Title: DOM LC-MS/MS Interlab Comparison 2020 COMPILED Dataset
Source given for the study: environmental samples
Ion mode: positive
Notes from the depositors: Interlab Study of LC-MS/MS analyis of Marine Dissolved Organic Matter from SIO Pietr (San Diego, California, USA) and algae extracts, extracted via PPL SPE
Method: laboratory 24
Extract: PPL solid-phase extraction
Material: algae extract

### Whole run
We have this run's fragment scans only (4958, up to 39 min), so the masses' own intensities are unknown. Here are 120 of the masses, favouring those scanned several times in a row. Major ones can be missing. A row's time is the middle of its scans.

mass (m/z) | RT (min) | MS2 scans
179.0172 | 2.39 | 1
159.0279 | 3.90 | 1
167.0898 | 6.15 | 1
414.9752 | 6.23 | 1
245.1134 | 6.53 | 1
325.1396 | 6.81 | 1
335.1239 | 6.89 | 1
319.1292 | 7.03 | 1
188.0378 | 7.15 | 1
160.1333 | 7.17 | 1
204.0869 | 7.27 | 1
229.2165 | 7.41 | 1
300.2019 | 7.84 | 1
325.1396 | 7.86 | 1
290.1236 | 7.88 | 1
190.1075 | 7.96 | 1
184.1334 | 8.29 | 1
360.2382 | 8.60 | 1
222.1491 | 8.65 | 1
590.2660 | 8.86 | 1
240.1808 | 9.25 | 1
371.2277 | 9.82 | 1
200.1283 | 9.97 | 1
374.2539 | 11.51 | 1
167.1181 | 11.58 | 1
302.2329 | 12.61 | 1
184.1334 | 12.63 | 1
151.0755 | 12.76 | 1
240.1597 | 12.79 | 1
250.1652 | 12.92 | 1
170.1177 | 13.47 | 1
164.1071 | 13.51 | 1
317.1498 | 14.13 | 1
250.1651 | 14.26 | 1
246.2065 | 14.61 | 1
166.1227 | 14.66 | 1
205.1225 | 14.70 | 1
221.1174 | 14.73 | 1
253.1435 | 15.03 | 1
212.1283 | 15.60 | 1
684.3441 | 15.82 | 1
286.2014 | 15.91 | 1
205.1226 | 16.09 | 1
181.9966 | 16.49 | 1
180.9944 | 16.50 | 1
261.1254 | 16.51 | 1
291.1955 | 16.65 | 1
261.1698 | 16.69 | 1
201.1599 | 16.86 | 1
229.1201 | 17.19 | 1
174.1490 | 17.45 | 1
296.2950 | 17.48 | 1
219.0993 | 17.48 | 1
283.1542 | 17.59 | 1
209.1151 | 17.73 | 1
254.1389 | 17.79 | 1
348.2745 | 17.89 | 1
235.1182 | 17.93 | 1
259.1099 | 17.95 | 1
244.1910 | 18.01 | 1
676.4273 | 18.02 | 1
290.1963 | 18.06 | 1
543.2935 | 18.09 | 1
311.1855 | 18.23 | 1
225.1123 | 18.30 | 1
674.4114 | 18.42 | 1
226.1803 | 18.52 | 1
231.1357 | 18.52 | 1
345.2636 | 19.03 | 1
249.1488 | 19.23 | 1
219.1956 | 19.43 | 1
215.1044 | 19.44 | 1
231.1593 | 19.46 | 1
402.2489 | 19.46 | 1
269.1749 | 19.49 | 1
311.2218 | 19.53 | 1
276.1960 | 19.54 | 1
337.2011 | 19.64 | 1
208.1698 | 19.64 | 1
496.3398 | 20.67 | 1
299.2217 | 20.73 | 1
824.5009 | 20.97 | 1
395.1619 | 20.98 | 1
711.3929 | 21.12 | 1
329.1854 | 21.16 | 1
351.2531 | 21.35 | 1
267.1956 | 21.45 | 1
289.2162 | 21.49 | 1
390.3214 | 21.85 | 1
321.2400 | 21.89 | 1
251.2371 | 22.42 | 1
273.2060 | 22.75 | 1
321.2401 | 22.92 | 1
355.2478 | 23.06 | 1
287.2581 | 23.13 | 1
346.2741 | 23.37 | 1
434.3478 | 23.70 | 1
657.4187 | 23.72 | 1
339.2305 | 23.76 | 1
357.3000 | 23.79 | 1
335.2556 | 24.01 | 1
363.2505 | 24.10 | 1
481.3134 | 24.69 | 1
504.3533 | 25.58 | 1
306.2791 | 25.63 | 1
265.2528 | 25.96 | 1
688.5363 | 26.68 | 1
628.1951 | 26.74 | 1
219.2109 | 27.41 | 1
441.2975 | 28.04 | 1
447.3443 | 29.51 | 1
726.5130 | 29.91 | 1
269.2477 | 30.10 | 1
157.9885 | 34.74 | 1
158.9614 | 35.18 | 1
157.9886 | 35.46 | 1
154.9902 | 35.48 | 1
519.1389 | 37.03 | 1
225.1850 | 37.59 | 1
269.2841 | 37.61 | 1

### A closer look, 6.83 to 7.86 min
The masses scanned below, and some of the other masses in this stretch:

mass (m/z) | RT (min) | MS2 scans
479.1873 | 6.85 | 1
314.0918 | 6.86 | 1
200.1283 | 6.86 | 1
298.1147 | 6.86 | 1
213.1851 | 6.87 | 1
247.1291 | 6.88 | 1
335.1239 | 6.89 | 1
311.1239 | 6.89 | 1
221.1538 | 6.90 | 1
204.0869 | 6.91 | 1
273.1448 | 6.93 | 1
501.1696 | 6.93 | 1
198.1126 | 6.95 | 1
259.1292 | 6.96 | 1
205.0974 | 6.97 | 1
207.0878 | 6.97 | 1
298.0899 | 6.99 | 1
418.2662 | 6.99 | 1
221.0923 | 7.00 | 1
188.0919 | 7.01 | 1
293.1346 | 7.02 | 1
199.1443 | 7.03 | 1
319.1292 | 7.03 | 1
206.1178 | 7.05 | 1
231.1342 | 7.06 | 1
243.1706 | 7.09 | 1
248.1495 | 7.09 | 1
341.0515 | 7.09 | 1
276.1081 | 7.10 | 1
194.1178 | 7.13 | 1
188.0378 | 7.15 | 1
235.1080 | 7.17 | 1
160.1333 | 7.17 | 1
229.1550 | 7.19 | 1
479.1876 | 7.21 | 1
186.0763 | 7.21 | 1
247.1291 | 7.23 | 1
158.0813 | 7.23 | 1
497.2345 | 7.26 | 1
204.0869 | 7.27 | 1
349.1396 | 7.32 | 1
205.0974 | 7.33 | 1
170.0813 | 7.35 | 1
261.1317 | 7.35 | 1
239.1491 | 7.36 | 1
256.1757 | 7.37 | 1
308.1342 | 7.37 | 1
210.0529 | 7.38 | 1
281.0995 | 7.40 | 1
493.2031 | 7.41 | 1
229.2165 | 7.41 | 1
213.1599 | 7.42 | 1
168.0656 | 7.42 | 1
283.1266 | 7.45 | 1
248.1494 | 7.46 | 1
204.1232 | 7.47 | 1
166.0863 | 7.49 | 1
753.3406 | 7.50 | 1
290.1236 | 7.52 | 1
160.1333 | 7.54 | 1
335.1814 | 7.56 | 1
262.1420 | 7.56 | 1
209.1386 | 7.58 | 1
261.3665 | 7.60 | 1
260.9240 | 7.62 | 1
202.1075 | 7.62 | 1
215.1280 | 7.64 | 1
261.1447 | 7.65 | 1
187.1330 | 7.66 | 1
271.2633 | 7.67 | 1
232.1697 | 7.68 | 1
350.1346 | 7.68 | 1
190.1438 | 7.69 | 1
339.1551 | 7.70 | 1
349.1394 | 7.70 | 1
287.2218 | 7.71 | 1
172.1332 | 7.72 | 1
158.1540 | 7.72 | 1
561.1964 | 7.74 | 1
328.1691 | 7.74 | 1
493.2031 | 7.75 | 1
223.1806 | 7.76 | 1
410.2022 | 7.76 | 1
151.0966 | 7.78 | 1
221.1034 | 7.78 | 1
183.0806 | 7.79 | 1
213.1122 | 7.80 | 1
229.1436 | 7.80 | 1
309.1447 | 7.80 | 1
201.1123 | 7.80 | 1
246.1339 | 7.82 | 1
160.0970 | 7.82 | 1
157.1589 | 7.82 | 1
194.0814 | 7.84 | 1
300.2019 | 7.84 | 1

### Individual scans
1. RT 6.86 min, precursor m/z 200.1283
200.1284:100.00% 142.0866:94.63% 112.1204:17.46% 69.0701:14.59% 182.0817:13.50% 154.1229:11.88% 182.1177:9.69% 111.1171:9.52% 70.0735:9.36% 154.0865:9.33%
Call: Tentatively CC(=O)CC(C)N1CCCC1C(=O)O (C10H17NO3, [M+H]+). Confidence 0.54.
Ranked candidates for C10H17NO3 [M+H]+:
- CC(=O)CC(C)N1CCCC1C(=O)O: 54%
- something else: 46%
Peak assignments:
- 69.0701: C5H9+
- 111.1171: C8H15+ loss of C2H3NO3
- 142.0866: C7H12NO2+ loss of C3H6O
- 154.0865: C8H12NO2+ loss of C2H6O
- 154.1229: C9H16NO+ loss of CH2O2
- 182.1177: C10H16NO2+ loss of H2O
- 200.1284: C10H18NO3+ (precursor)

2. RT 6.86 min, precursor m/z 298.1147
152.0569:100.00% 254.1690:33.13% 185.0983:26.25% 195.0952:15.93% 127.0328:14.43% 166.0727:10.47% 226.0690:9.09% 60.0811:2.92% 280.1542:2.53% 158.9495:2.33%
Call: Ion formula C11H16N5O5+; adduct and structure open. This scan alone may not settle the call. Confidence 0.98.
Peak assignments:
- 152.0569: C5H6N5O+
- 166.0727: C6H8N5O+

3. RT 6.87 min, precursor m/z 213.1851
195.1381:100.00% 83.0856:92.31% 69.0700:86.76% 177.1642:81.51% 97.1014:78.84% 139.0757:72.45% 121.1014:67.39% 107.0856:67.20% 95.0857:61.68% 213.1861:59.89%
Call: Likely formula C13H24O2 ([M+H]+, ion C13H25O2+). Confidence 0.81.
Peak assignments:
- 69.0700: C5H9+
- 83.0856: C6H11+
- 95.0857: C7H11+
- 97.1014: C7H13+
- 107.0856: C8H11+
- 177.1642: C13H21+ loss of 2 H2O
- 213.1861: C13H25O2+ (precursor)

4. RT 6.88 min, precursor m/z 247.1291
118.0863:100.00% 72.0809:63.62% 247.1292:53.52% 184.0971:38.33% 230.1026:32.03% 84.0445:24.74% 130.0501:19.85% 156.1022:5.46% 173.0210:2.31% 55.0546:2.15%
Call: Likely gamma-glutamylvaline, CC(C)C(NC(=O)CCC(N)C(=O)O)C(=O)O (C10H18N2O5, [M+H]+). Confidence 0.70.
Ranked candidates for C10H18N2O5 [M+H]+:
- gamma-glutamylvaline, CC(C)C(NC(=O)CCC(N)C(=O)O)C(=O)O: 70%
- 2-amino-5-[[(1S)-1-carboxybutyl]amino]-5-oxopentanoic acid, CCCC(NC(=O)CCC(N)C(=O)O)C(=O)O: 4%
- something else: 26%
Peak assignments:
- 72.0809: C4H10N+ valine immonium
- 84.0445: C4H6NO+
- 118.0863: C5H12NO2+ (*NC(C(=O)O)C(C)C)
- 130.0501: C5H8NO3+ (*C(=O)CCC(N)C(=O)O)
- 156.1022: C8H14NO2+ loss of C2H5NO3
- 184.0971: C9H14NO3+ loss of CH5NO2
- 230.1026: C10H16NO5+ loss of NH3
- 247.1292: C10H19N2O5+ (precursor)

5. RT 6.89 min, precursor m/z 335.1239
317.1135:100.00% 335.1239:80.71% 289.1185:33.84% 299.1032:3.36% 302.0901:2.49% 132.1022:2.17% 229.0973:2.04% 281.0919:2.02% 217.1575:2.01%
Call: Tentative composition C16H19N2O6+. Another ion of the same compound would help confirm this. Confidence 0.72.
Peak assignments:
- 289.1185: C15H17N2O4+ loss of CH2O2
- 317.1135: C16H17N2O5+ loss of H2O
- 335.1239: C16H19N2O6+ (precursor)

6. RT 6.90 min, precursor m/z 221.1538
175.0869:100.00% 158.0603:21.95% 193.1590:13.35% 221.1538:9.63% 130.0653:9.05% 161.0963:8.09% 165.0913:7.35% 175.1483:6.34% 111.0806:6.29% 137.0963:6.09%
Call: Tentative composition C14H21O2+. Some main peaks are unassigned, so the spectrum may be mixed.

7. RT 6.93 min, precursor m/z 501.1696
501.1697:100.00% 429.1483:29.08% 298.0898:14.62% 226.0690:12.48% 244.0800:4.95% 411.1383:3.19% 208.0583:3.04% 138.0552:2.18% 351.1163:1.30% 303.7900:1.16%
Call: Likely (NAG)(anNAM)-None, CC(=O)NC1C(OC2C3COC(O3)C(NC(C)=O)C2OC(C)C(=O)O)OC(CO)C(O)C1O (C19H30N2O12, [M+Na]+). Confidence 0.77.
Ranked candidates for C19H30N2O12 [M+Na]+:
- (NAG)(anNAM)-None, CC(=O)NC1C(OC2C3COC(O3)C(NC(C)=O)C2OC(C)C(=O)O)OC(CO)C(O)C1O: 77%
- something else: 23%
Peak assignments:
- 138.0552: C7H8NO2+
- 208.0583: C8H11NNaO4+
- 226.0690: C8H13NNaO5+
- 244.0800: C8H15NNaO6+
- 298.0898: C11H17NNaO7+
- 351.1163: C14H20N2NaO7+
- 411.1383: C16H24N2NaO9+ loss of C3H6O3
- 429.1483: C16H26N2NaO10+ loss of C3H4O2
- 501.1697: C19H30N2NaO12+ (precursor)

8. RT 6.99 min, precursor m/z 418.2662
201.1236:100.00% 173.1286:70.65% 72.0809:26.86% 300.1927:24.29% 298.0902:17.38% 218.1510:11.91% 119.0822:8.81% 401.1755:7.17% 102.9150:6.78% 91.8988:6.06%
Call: Ion formula C18H36N5O6+; adduct and structure open. Confidence 0.99. Likely class: Carboxylic acids and derivatives.
Peak assignments:
- 72.0809: C4H10N+
- 119.0822: C4H11N2O2+
- 173.1286: C8H17N2O2+
- 201.1236: C9H17N2O3+
- 218.1510: C9H20N3O3+
- 300.1927: C14H26N3O4+

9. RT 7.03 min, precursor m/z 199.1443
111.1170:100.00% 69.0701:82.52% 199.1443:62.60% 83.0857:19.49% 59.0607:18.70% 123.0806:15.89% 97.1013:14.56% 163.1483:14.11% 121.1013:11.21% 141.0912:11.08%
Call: Ion formula C10H19N2O2+; adduct and structure open. Confidence 0.99.
Peak assignments:
- 59.0607: C2H7N2+
- 69.0701: C5H9+
- 83.0857: C6H11+
- 97.1013: C7H13+
- 111.1170: C8H15+ loss of C2H4N2O2
- 123.0806: C8H11O+ loss of C2H8N2O
- 141.0912: C8H13O2+ loss of C2H6N2
- 199.1443: C10H19N2O2+ (precursor)

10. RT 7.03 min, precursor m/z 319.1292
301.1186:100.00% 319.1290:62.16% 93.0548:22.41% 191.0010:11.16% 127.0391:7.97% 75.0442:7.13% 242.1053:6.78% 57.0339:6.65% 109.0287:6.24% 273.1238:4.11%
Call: Ion formula C16H19N2O5+; adduct and structure open. Confidence 1.00.
Peak assignments:
- 57.0339: C3H5O+
- 75.0442: C3H7O2+
- 93.0548: C3H9O3+
- 109.0287: C6H5O2+
- 127.0391: C6H7O3+
- 273.1238: C15H17N2O3+ loss of CH2O2
- 301.1186: C16H17N2O4+ loss of H2O
- 319.1290: C16H19N2O5+ (precursor)

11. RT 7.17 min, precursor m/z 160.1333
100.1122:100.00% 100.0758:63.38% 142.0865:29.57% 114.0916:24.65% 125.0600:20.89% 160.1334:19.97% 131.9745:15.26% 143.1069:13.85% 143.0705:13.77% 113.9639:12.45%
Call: Ion formula C8H18NO2+; adduct and structure open. Confidence 1.00.
Peak assignments:
- 100.0758: C5H10NO+ loss of C3H8O
- 100.1122: C6H14N+ loss of C2H4O2
- 114.0916: C6H12NO+ loss of C2H6O
- 143.1069: C8H15O2+ loss of NH3
- 160.1334: C8H18NO2+ (precursor)

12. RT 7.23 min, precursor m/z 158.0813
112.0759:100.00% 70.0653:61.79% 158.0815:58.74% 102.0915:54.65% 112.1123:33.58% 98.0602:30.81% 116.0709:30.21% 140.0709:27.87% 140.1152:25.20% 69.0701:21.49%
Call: Ion formula C7H12NO3+; adduct and structure open. Confidence 1.00.
Ranked candidates for C7H11NO3 [M+H]+:
- N-acetylproline, CC(=O)N1CCCC1C(=O)O: 13%
- Paramethadione, CCC1(C)OC(=O)N(C)C1=O: 3%
- something else: 84%
Peak assignments:
- 69.0701: C5H9+ loss of C2H3NO3
- 70.0653: C4H8N+ loss of C3H4O3
- 98.0602: C5H8NO+ loss of C2H4O2
- 102.0915: C5H12NO+ loss of C2O2
- 112.0759: C6H10NO+ loss of CH2O2
- 116.0709: C5H10NO2+ loss of C2H2O
- 140.0709: C7H10NO2+ loss of H2O
- 158.0815: C7H12NO3+ (precursor)

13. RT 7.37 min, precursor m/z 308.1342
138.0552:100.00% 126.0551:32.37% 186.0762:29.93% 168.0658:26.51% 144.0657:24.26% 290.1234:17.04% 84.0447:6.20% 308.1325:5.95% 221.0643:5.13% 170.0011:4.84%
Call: Likely formula C12H21NO8 ([M+H]+, ion C12H22NO8+). Confidence 0.98.
Ranked candidates for C12H21NO8 [M+H]+:
- COC1OC(CO)C(O)C(OC(C)C(=O)O)C1NC(C)=O: 47%
- something else: 53%
Peak assignments:
- 84.0447: C4H6NO+
- 126.0551: C6H8NO2+
- 138.0552: C7H8NO2+
- 144.0657: C6H10NO3+
- 168.0658: C8H10NO3+
- 186.0762: C8H12NO4+
- 290.1234: C12H20NO7+ loss of H2O
- 308.1325: C12H22NO8+ (precursor)

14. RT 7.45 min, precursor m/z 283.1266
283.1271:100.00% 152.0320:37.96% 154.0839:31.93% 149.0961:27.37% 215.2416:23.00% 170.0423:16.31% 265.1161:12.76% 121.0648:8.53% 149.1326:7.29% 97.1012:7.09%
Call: Likely formula C11H20N2O5 ([M+Na]+, ion C11H20N2NaO5+). Confidence 0.96.
Peak assignments:
- 97.1012: C7H13+
- 121.0648: C8H9O+
- 149.0961: C10H13O+
- 149.1326: C11H17+
- 152.0320: C5H7NNaO3+
- 154.0839: C6H13NNaO2+
- 170.0423: C5H9NNaO4+
- 265.1161: C11H18N2NaO4+ loss of H2O
- 283.1271: C11H20N2NaO5+ (precursor)

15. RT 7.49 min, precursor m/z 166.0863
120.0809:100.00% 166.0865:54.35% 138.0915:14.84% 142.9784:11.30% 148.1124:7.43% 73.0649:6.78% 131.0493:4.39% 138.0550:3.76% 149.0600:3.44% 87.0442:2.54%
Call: Ion formula C9H12NO2+; adduct and structure open. Confidence 1.00.
Peak assignments:
- 73.0649: C4H9O+ loss of C5H3NO
- 120.0809: C8H10N+ loss of CH2O2
- 131.0493: C9H7O+ loss of H2O + NH3
- 138.0915: C8H12NO+ loss of CO
- 166.0865: C9H12NO2+ (precursor)

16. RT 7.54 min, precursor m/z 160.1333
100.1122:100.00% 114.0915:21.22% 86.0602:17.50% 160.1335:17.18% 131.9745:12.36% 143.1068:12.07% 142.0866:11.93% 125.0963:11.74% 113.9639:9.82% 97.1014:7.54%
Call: Ion formula C8H18NO2+; adduct and structure open. Confidence 1.00.
Peak assignments:
- 86.0602: C4H8NO+ loss of C4H10O
- 97.1014: C7H13+ loss of CH5NO2
- 100.1122: C6H14N+ loss of C2H4O2
- 114.0915: C6H12NO+ loss of C2H6O
- 125.0963: C8H13O+ loss of H2O + NH3
- 143.1068: C8H15O2+ loss of NH3
- 160.1335: C8H18NO2+ (precursor)

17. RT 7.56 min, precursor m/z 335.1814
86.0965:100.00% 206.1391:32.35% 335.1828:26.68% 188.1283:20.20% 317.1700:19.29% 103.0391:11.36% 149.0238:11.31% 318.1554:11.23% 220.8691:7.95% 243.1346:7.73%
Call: Likely formula C14H26N2O7 ([M+H]+, ion C14H27N2O7+). Confidence 0.98.
Peak assignments:
- 86.0965: C5H12N+
- 103.0391: C4H7O3+
- 149.0238: C8H5O3+
- 188.1283: C9H18NO3+
- 206.1391: C9H20NO4+
- 243.1346: C11H19N2O4+ loss of C3H8O3
- 318.1554: C14H24NO7+ loss of NH3
- 335.1828: C14H27N2O7+ (precursor)

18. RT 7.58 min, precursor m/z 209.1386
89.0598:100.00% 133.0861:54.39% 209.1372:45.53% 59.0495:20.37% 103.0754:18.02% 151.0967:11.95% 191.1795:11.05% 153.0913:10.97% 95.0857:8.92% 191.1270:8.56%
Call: Likely formula C9H20O5 ([M+H]+, ion C9H21O5+). Confidence 0.99.
Peak assignments:
- 59.0495: C3H7O+
- 89.0598: C4H9O2+
- 95.0857: C7H11+
- 103.0754: C5H11O2+
- 133.0861: C6H13O3+ loss of C3H8O2
- 151.0967: C6H15O4+ loss of C3H6O
- 209.1372: C9H21O5+ (precursor)

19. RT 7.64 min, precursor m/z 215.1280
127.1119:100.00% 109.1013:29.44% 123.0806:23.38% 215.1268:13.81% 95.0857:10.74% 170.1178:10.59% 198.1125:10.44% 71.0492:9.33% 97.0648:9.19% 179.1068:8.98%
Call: Ion formula C11H19O4+; adduct and structure open. Confidence 0.96.
Peak assignments:
- 71.0492: C4H7O+
- 95.0857: C7H11+
- 97.0648: C6H9O+
- 109.1013: C8H13+
- 123.0806: C8H11O+ loss of C3H8O3
- 127.1119: C8H15O+ loss of C3H4O3
- 179.1068: C11H15O2+ loss of 2 H2O
- 215.1268: C11H19O4+ (precursor)

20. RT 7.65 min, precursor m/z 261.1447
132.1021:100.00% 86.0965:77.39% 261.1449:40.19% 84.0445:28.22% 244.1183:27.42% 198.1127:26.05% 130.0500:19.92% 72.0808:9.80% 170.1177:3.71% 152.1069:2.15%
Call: Putatively gamma-Glutamylleucine (C11H20N2O5, [M+H]+): CC(C)CC(NC(=O)CCC(N)C(=O)O)C(=O)O No standard was run, so an isomer is possible.
Peak assignments:
- 84.0445: C4H6NO+
- 86.0965: C5H12N+
- 130.0500: C5H8NO3+
- 132.1021: C6H14NO2+
- 152.1069: C9H14NO+
- 170.1177: C9H16NO2+ loss of C2H5NO3
- 198.1127: C10H16NO3+ loss of CH5NO2
- 244.1183: C11H18NO5+ loss of NH3
- 261.1449: C11H21N2O5+ (precursor)

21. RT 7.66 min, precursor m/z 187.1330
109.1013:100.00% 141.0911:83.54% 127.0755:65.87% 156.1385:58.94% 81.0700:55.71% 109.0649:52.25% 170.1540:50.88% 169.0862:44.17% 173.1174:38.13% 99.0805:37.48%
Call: Likely formula C10H18O3 ([M+H]+, ion C10H19O3+). Confidence 0.95.
Peak assignments:
- 81.0700: C6H9+
- 99.0805: C6H11O+ loss of C4H8O2
- 109.0649: C7H9O+
- 109.1013: C8H13+ loss of C2H6O3
- 127.0755: C7H11O2+ loss of C3H8O
- 141.0911: C8H13O2+ loss of C2H6O
- 173.1174: C9H17O3+ loss of CH2

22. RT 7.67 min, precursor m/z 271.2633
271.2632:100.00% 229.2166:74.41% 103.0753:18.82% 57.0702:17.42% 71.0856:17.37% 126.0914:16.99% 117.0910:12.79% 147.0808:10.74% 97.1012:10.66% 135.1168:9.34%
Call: Likely formula C17H34O2 ([M+H]+, ion C17H35O2+). Confidence 0.93.
Ranked candidates for C17H34O2 [M+H]+:
- Isopropyl myristate, CCCCCCCCCCCCCC(=O)OC(C)C: 19%
- Propyl tetradecanoate, CCCCCCCCCCCCCC(=O)OCCC: 6%
- something else: 75%
Peak assignments:
- 57.0702: C4H9+
- 71.0856: C5H11+
- 97.1012: C7H13+
- 103.0753: C5H11O2+
- 117.0910: C6H13O2+
- 135.1168: C10H15+
- 229.2166: C14H29O2+ loss of C3H6
- 271.2632: C17H35O2+ (precursor)

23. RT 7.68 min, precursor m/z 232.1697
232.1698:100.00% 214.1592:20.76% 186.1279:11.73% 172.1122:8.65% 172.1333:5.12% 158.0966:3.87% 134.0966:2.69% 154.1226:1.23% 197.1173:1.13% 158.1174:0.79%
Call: Likely formula C15H21NO ([M+H]+, ion C15H22NO+). Confidence 0.90.
Peak assignments:
- 134.0966: C9H12N+ loss of C6H10O
- 154.1226: C9H16NO+ loss of C6H6
- 158.0966: C11H12N+ loss of C4H10O
- 172.1122: C12H14N+ loss of C3H8O
- 186.1279: C13H16N+ loss of C2H6O
- 214.1592: C15H20N+ loss of H2O
- 232.1698: C15H22NO+ (precursor)

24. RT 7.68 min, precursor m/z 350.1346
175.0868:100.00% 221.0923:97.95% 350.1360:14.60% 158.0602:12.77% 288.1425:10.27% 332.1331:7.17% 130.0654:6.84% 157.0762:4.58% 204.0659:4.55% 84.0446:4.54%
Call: Likely formula C16H19N3O6 ([M+H]+, ion C16H20N3O6+). Confidence 0.98. Likely class: Carboxylic acids and derivatives.
Ranked candidates for C16H19N3O6 [M+H]+:
- NC(CCC(=O)NC(CC1C(O)=Nc2ccccc21)C(=O)O)C(=O)O (in silico): 12%
- NC(CCC(=O)NC(Cc1c[nH]c2ccc(O)cc12)C(=O)O)C(=O)O: 4%
- something else: 84%
Peak assignments:
- 84.0446: C4H6NO+
- 130.0654: C9H8N+
- 157.0762: C10H9N2+
- 158.0602: C10H8NO+
- 175.0868: C10H11N2O+
- 204.0659: C11H10NO3+
- 221.0923: C11H13N2O3+
- 350.1360: C16H20N3O6+ (precursor)

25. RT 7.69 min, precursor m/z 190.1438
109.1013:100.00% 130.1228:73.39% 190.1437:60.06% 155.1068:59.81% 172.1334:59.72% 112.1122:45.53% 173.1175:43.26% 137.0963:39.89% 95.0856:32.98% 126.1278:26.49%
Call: Ion formula C9H20NO3+; adduct and structure open. Confidence 1.00.
Peak assignments:
- 95.0856: C7H11+
- 109.1013: C8H13+
- 112.1122: C7H14N+ loss of C2H6O3
- 126.1278: C8H16N+ loss of CH2O2 + H2O
- 130.1228: C7H16NO+ loss of C2H4O2
- 137.0963: C9H13O+ loss of 2 H2O + NH3
- 155.1068: C9H15O2+ loss of H2O + NH3
- 172.1334: C9H18NO2+ loss of H2O
- 173.1175: C9H17O3+ loss of NH3
- 190.1437: C9H20NO3+ (precursor)

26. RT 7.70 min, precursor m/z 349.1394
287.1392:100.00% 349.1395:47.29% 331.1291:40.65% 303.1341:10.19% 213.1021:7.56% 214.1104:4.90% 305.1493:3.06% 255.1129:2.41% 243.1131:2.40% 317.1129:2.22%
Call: Likely formula C17H20N2O6 ([M+H]+, ion C17H21N2O6+). Confidence 0.86.
Peak assignments:
- 213.1021: C13H13N2O+
- 287.1392: C16H19N2O3+ loss of CH2O3
- 303.1341: C16H19N2O4+ loss of CH2O2
- 331.1291: C17H19N2O5+ loss of H2O
- 349.1395: C17H21N2O6+ (precursor)

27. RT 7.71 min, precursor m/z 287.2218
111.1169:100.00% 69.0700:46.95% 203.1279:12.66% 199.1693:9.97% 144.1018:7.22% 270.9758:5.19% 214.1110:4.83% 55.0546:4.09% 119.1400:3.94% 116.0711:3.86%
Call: Likely 2,2,4-Trimethyl-1,3-pentadienol diisobutyrate, CC(C)C(=O)OCC(C)(C)C(OC(=O)C(C)C)C(C)C or a close isomer (C16H30O4, [M+H]+). Confidence 0.71.
Ranked candidates for C16H30O4 [M+H]+:
- 2,2,4-Trimethyl-1,3-pentadienol diisobutyrate, CC(C)C(=O)OCC(C)(C)C(OC(=O)C(C)C)C(C)C: 45%
- something else: 55%
Peak assignments:
- 55.0546: C4H7+
- 69.0700: C5H9+
- 111.1169: C8H15+
- 199.1693: C12H23O2+ loss of C4H8O2
- 203.1279: C10H19O4+ loss of C6H12

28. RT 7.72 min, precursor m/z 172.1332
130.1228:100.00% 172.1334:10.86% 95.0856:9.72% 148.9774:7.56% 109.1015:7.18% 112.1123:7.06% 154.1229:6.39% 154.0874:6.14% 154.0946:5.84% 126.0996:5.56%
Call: Likely formula C9H17NO2 ([M+H]+, ion C9H18NO2+). Confidence 0.83.
Peak assignments:
- 95.0856: C7H11+ loss of C2H7NO2
- 109.1015: C8H13+ loss of CH5NO2
- 112.1123: C7H14N+ loss of C2H4O2
- 130.1228: C7H16NO+ loss of C2H2O
- 154.1229: C9H16NO+ loss of H2O
- 172.1334: C9H18NO2+ (precursor)

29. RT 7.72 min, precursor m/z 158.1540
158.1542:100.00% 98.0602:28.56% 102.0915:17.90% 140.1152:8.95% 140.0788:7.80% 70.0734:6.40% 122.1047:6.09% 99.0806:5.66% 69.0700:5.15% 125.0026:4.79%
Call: Likely formula C9H19NO ([M+H]+, ion C9H20NO+).

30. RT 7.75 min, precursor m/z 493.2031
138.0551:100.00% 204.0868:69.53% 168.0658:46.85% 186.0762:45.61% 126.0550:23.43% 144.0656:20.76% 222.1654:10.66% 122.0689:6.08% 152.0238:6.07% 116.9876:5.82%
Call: Ion formula C20H33N2O12+; adduct and structure open. Confidence 1.00. Likely class: Organooxygen compounds.
Peak assignments:
- 126.0550: C6H8NO2+
- 138.0551: C7H8NO2+
- 144.0656: C6H10NO3+
- 168.0658: C8H10NO3+
- 186.0762: C8H12NO4+
- 204.0868: C8H14NO5+

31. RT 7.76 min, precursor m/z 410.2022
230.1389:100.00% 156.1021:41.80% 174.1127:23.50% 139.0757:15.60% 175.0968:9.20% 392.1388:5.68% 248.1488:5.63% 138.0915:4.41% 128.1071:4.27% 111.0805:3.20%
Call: Likely formula C17H31NO10 ([M+H]+, ion C17H32NO10+). Confidence 0.91.
Peak assignments:
- 128.1071: C7H14NO+
- 138.0915: C8H12NO+
- 139.0757: C8H11O2+
- 156.1021: C8H14NO2+
- 174.1127: C8H16NO3+
- 175.0968: C8H15O4+
- 230.1389: C11H20NO4+
- 248.1488: C11H22NO5+

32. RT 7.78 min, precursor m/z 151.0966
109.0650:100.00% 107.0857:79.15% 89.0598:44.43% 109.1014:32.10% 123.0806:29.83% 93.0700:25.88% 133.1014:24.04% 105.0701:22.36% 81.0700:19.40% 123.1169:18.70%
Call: Likely formula C6H14O4 ([M+H]+, ion C6H15O4+). Some main peaks are unassigned, so the spectrum may be mixed.

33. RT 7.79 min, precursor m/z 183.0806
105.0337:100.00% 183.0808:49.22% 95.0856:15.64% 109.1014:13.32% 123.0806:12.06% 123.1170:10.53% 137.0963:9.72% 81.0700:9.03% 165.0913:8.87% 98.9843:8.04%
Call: [M+H]+ of C13H10O; a weak lead is Benzophenone, O=C(c1ccccc1)c1ccccc1 or something close to it. Confidence 0.50.
Ranked candidates for C13H10O [M+H]+:
- Benzophenone, O=C(c1ccccc1)c1ccccc1: 36%
- something else: 64%
Peak assignments:
- 105.0337: C7H5O+ loss of C6H6
- 183.0808: C13H11O+ (precursor)

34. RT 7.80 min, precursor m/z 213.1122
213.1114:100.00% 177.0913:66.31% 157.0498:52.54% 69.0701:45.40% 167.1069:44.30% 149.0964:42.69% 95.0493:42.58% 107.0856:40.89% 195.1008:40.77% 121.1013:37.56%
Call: Ion formula C11H17O4+; adduct and structure open. Confidence 1.00.
Peak assignments:
- 69.0701: C5H9+
- 95.0493: C6H7O+
- 107.0856: C8H11+
- 149.0964: C10H13O+ loss of CH2O2 + H2O
- 157.0498: C7H9O4+ loss of C4H8
- 167.1069: C10H15O2+ loss of CH2O2
- 177.0913: C11H13O2+ loss of 2 H2O
- 213.1114: C11H17O4+ (precursor)

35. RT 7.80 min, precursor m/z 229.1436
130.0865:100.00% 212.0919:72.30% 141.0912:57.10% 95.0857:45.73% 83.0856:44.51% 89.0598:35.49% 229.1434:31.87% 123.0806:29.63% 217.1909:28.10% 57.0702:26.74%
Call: Losses from the precursor: C6H10O4 to 83.0856. Small ions: 141.0912 C8H13O2+, 123.0806 C8H11O+, 95.0857 C7H11+, 89.0598 C4H9O2+, 83.0856 C6H11+, 57.0702 C4H9+. No formula scored well. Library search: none.

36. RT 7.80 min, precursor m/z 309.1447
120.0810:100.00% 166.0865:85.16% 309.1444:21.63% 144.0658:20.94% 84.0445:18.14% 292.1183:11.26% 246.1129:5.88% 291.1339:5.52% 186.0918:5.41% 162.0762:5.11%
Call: Likely formula C15H20N2O5 ([M+H]+, ion C15H21N2O5+). Confidence 0.99.
Ranked candidates for C15H20N2O5 [M+H]+:
- COC(=O)C(N)CCC(=O)NC(Cc1ccccc1)C(=O)O (in silico): 16%
- something else: 84%
Peak assignments:
- 84.0445: C4H6NO+
- 120.0810: C8H10N+
- 144.0658: C6H10NO3+
- 162.0762: C6H12NO4+
- 166.0865: C9H12NO2+
- 186.0918: C12H12NO+
- 246.1129: C14H16NO3+ loss of CH5NO2
- 291.1339: C15H19N2O4+ loss of H2O
- 292.1183: C15H18NO5+ loss of NH3
- 309.1444: C15H21N2O5+ (precursor)

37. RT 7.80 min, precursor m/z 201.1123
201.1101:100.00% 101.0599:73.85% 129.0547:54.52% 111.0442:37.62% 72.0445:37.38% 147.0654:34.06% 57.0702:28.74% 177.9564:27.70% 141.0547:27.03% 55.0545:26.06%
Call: The ion at 101.0599 would be the monomer if this is a proton-bound dimer. Losses from the precursor: C6H10O4 to 55.0545. Small ions: 147.0654 C6H11O4+, 141.0547 C7H9O3+, 129.0547 C6H9O3+, 111.0442 C6H7O2+, 101.0599 C5H9O2+, 57.0702 C4H9+, 55.0545 C4H7+. No formula scored well. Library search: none.

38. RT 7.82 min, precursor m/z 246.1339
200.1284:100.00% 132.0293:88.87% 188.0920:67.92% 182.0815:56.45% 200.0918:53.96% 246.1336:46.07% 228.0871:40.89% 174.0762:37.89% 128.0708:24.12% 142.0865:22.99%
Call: Likely formula C11H19NO5 ([M+H]+, ion C11H20NO5+). Confidence 0.96.
Ranked candidates for C11H19NO5 [M+H]+:
- CC(=O)CC(NC(CC(C)C)C(=O)O)C(=O)O (in silico): 19%
- CC(C)CC(C(=O)O)N1CC(O)CC1C(=O)O: 7%
- CC(=O)CC(C)NC(C(=O)O)C(C)OC(C)=O: 4%
- something else: 70%
Peak assignments:
- 128.0708: C6H10NO2+
- 132.0293: C4H6NO4+
- 142.0865: C7H12NO2+
- 174.0762: C7H12NO4+ loss of C4H8O
- 182.0815: C9H12NO3+
- 188.0920: C8H14NO4+ loss of C3H6O
- 200.0918: C9H14NO4+ loss of C2H6O
- 200.1284: C10H18NO3+ loss of CH2O2
- 246.1336: C11H20NO5+ (precursor)

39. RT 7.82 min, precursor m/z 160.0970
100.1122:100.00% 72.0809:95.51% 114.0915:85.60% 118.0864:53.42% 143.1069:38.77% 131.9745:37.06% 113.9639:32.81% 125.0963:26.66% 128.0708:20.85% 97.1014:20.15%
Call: Likely formula C7H13NO3 ([M+H]+, ion C7H14NO3+). Confidence 0.99.
Peak assignments:
- 72.0809: C4H10N+ loss of C3H4O3
- 114.0915: C6H12NO+ loss of CH2O2
- 118.0864: C5H12NO2+ loss of C2H2O
- 128.0708: C6H10NO2+ loss of CH4O

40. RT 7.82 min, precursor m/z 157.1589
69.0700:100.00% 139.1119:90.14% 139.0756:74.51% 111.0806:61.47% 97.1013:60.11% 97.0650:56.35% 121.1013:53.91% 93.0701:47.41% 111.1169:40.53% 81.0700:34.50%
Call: Likely formula C10H20O ([M+H]+, ion C10H21O+).

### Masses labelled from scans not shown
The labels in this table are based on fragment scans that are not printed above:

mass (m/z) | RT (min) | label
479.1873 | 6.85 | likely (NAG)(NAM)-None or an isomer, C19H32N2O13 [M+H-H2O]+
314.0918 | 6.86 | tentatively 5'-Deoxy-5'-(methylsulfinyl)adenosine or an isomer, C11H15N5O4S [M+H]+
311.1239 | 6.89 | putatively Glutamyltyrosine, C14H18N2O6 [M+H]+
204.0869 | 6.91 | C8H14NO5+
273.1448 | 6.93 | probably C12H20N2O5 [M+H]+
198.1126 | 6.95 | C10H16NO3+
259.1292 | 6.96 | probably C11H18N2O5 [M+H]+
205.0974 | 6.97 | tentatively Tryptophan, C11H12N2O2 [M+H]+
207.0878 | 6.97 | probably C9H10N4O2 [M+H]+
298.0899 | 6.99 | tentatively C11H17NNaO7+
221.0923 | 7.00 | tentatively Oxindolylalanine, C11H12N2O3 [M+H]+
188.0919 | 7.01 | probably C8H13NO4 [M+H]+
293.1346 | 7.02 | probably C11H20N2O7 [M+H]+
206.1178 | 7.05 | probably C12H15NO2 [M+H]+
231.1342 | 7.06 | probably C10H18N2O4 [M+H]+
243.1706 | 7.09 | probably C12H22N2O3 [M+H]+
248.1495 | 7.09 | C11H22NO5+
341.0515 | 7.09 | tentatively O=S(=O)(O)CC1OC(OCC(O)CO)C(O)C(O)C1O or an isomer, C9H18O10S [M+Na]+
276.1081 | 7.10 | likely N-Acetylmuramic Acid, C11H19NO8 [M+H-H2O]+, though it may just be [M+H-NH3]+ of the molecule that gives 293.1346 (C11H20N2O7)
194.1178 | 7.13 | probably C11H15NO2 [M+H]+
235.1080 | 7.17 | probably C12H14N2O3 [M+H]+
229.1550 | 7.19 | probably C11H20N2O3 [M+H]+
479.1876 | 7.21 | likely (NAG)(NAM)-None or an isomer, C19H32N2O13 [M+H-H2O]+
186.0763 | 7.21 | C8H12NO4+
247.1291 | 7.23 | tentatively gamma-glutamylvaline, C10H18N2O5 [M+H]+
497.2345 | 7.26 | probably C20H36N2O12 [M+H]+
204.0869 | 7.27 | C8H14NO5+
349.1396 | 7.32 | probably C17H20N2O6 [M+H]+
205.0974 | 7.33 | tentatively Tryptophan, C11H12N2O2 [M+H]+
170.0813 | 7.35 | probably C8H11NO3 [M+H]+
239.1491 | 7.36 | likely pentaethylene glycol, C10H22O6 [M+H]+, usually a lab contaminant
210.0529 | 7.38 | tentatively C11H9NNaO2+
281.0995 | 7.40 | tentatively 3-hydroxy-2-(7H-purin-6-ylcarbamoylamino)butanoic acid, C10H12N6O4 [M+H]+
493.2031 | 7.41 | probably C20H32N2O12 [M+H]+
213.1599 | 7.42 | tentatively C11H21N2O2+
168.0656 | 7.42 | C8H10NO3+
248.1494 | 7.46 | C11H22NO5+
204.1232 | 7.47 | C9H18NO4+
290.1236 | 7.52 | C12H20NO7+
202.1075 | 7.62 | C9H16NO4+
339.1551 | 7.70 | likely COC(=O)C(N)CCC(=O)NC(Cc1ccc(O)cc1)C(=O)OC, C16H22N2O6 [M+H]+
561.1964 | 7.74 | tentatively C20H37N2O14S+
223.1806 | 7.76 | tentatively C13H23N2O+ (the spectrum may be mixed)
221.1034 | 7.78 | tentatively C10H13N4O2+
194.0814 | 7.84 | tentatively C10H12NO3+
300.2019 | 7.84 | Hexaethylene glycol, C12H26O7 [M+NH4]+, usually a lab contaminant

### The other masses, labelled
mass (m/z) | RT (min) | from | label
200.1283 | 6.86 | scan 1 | tentatively CC(=O)CC(C)N1CCCC1C(=O)O, C10H17NO3 [M+H]+
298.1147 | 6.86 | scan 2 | probably C11H16N5O5+
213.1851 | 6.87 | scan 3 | probably C13H24O2 [M+H]+
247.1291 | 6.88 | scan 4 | likely gamma-glutamylvaline, C10H18N2O5 [M+H]+
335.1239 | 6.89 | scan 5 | tentatively C16H19N2O6+
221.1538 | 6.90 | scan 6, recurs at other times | tentatively C14H21O2+ (the spectrum may be mixed) (perhaps background, or a peak's tail)
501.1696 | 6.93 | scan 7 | likely (NAG)(anNAM)-None, C19H30N2O12 [M+Na]+
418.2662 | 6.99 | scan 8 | C18H36N5O6+
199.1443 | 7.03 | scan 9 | C10H19N2O2+
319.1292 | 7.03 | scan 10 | C16H19N2O5+
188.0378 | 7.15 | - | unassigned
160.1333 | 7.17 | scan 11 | C8H18NO2+
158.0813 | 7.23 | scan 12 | C7H12NO3+
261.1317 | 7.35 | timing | probably [M+Na]+ of the molecule that gives 239.1491 (likely pentaethylene glycol), usually a lab contaminant
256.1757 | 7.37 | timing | probably [M+NH4]+ of the molecule that gives 239.1491 (likely pentaethylene glycol), usually a lab contaminant
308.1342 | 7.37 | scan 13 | probably C12H21NO8 [M+H]+
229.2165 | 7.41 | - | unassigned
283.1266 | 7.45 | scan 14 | probably C11H20N2O5 [M+Na]+
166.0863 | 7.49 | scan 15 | C9H12NO2+
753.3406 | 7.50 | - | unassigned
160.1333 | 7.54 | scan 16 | C8H18NO2+
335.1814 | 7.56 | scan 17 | probably C14H26N2O7 [M+H]+
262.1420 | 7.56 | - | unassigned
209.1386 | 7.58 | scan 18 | probably C9H20O5 [M+H]+
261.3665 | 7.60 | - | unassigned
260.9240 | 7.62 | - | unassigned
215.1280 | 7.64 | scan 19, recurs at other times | C11H19O4+ (perhaps background, or a peak's tail)
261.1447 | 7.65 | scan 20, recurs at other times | putatively gamma-Glutamylleucine or an isomer, C11H20N2O5 [M+H]+ (perhaps background, or a peak's tail)
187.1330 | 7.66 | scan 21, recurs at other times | probably C10H18O3 [M+H]+ (perhaps background, or a peak's tail)
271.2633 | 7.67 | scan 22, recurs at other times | probably C17H34O2 [M+H]+ (perhaps background, or a peak's tail)
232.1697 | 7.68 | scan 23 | probably C15H21NO [M+H]+
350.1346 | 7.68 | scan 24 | probably C16H19N3O6 [M+H]+
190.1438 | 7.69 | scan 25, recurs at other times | C9H20NO3+ (perhaps background, or a peak's tail)
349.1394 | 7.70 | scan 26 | probably C17H20N2O6 [M+H]+
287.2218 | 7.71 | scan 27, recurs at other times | likely 2,2,4-Trimethyl-1,3-pentadienol diisobutyrate or an isomer, C16H30O4 [M+H]+, usually a lab contaminant (perhaps background, or a peak's tail)
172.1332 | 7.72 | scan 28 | probably C9H17NO2 [M+H]+
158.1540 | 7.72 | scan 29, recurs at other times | probably C9H19NO [M+H]+ (perhaps background, or a peak's tail)
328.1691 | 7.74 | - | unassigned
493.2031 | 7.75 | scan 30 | C20H33N2O12+
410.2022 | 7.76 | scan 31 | probably C17H31NO10 [M+H]+
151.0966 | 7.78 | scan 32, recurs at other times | probably C6H14O4 [M+H]+ (the spectrum may be mixed) (perhaps background, or a peak's tail)
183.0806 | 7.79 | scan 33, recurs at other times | tentatively Benzophenone or an isomer, C13H10O [M+H]+, usually a lab contaminant (perhaps background, or a peak's tail)
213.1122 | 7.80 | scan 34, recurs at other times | C11H17O4+ (perhaps background, or a peak's tail)
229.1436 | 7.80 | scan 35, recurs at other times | unassigned (perhaps background, or a peak's tail)
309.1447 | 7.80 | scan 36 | probably C15H20N2O5 [M+H]+
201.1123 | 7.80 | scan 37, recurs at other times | unassigned (perhaps background, or a peak's tail)
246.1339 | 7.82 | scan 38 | probably C11H19NO5 [M+H]+
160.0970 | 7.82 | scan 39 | probably C7H13NO3 [M+H]+
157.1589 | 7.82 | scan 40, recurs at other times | probably C10H20O [M+H]+ (perhaps background, or a peak's tail)

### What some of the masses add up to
- At 7.36 min, 3 masses probably come from one molecule, likely pentaethylene glycol (C10H22O6), usually a lab contaminant: 239.1491 [M+H]+, 261.1317 [M+Na]+ and 256.1757 [M+NH4]+.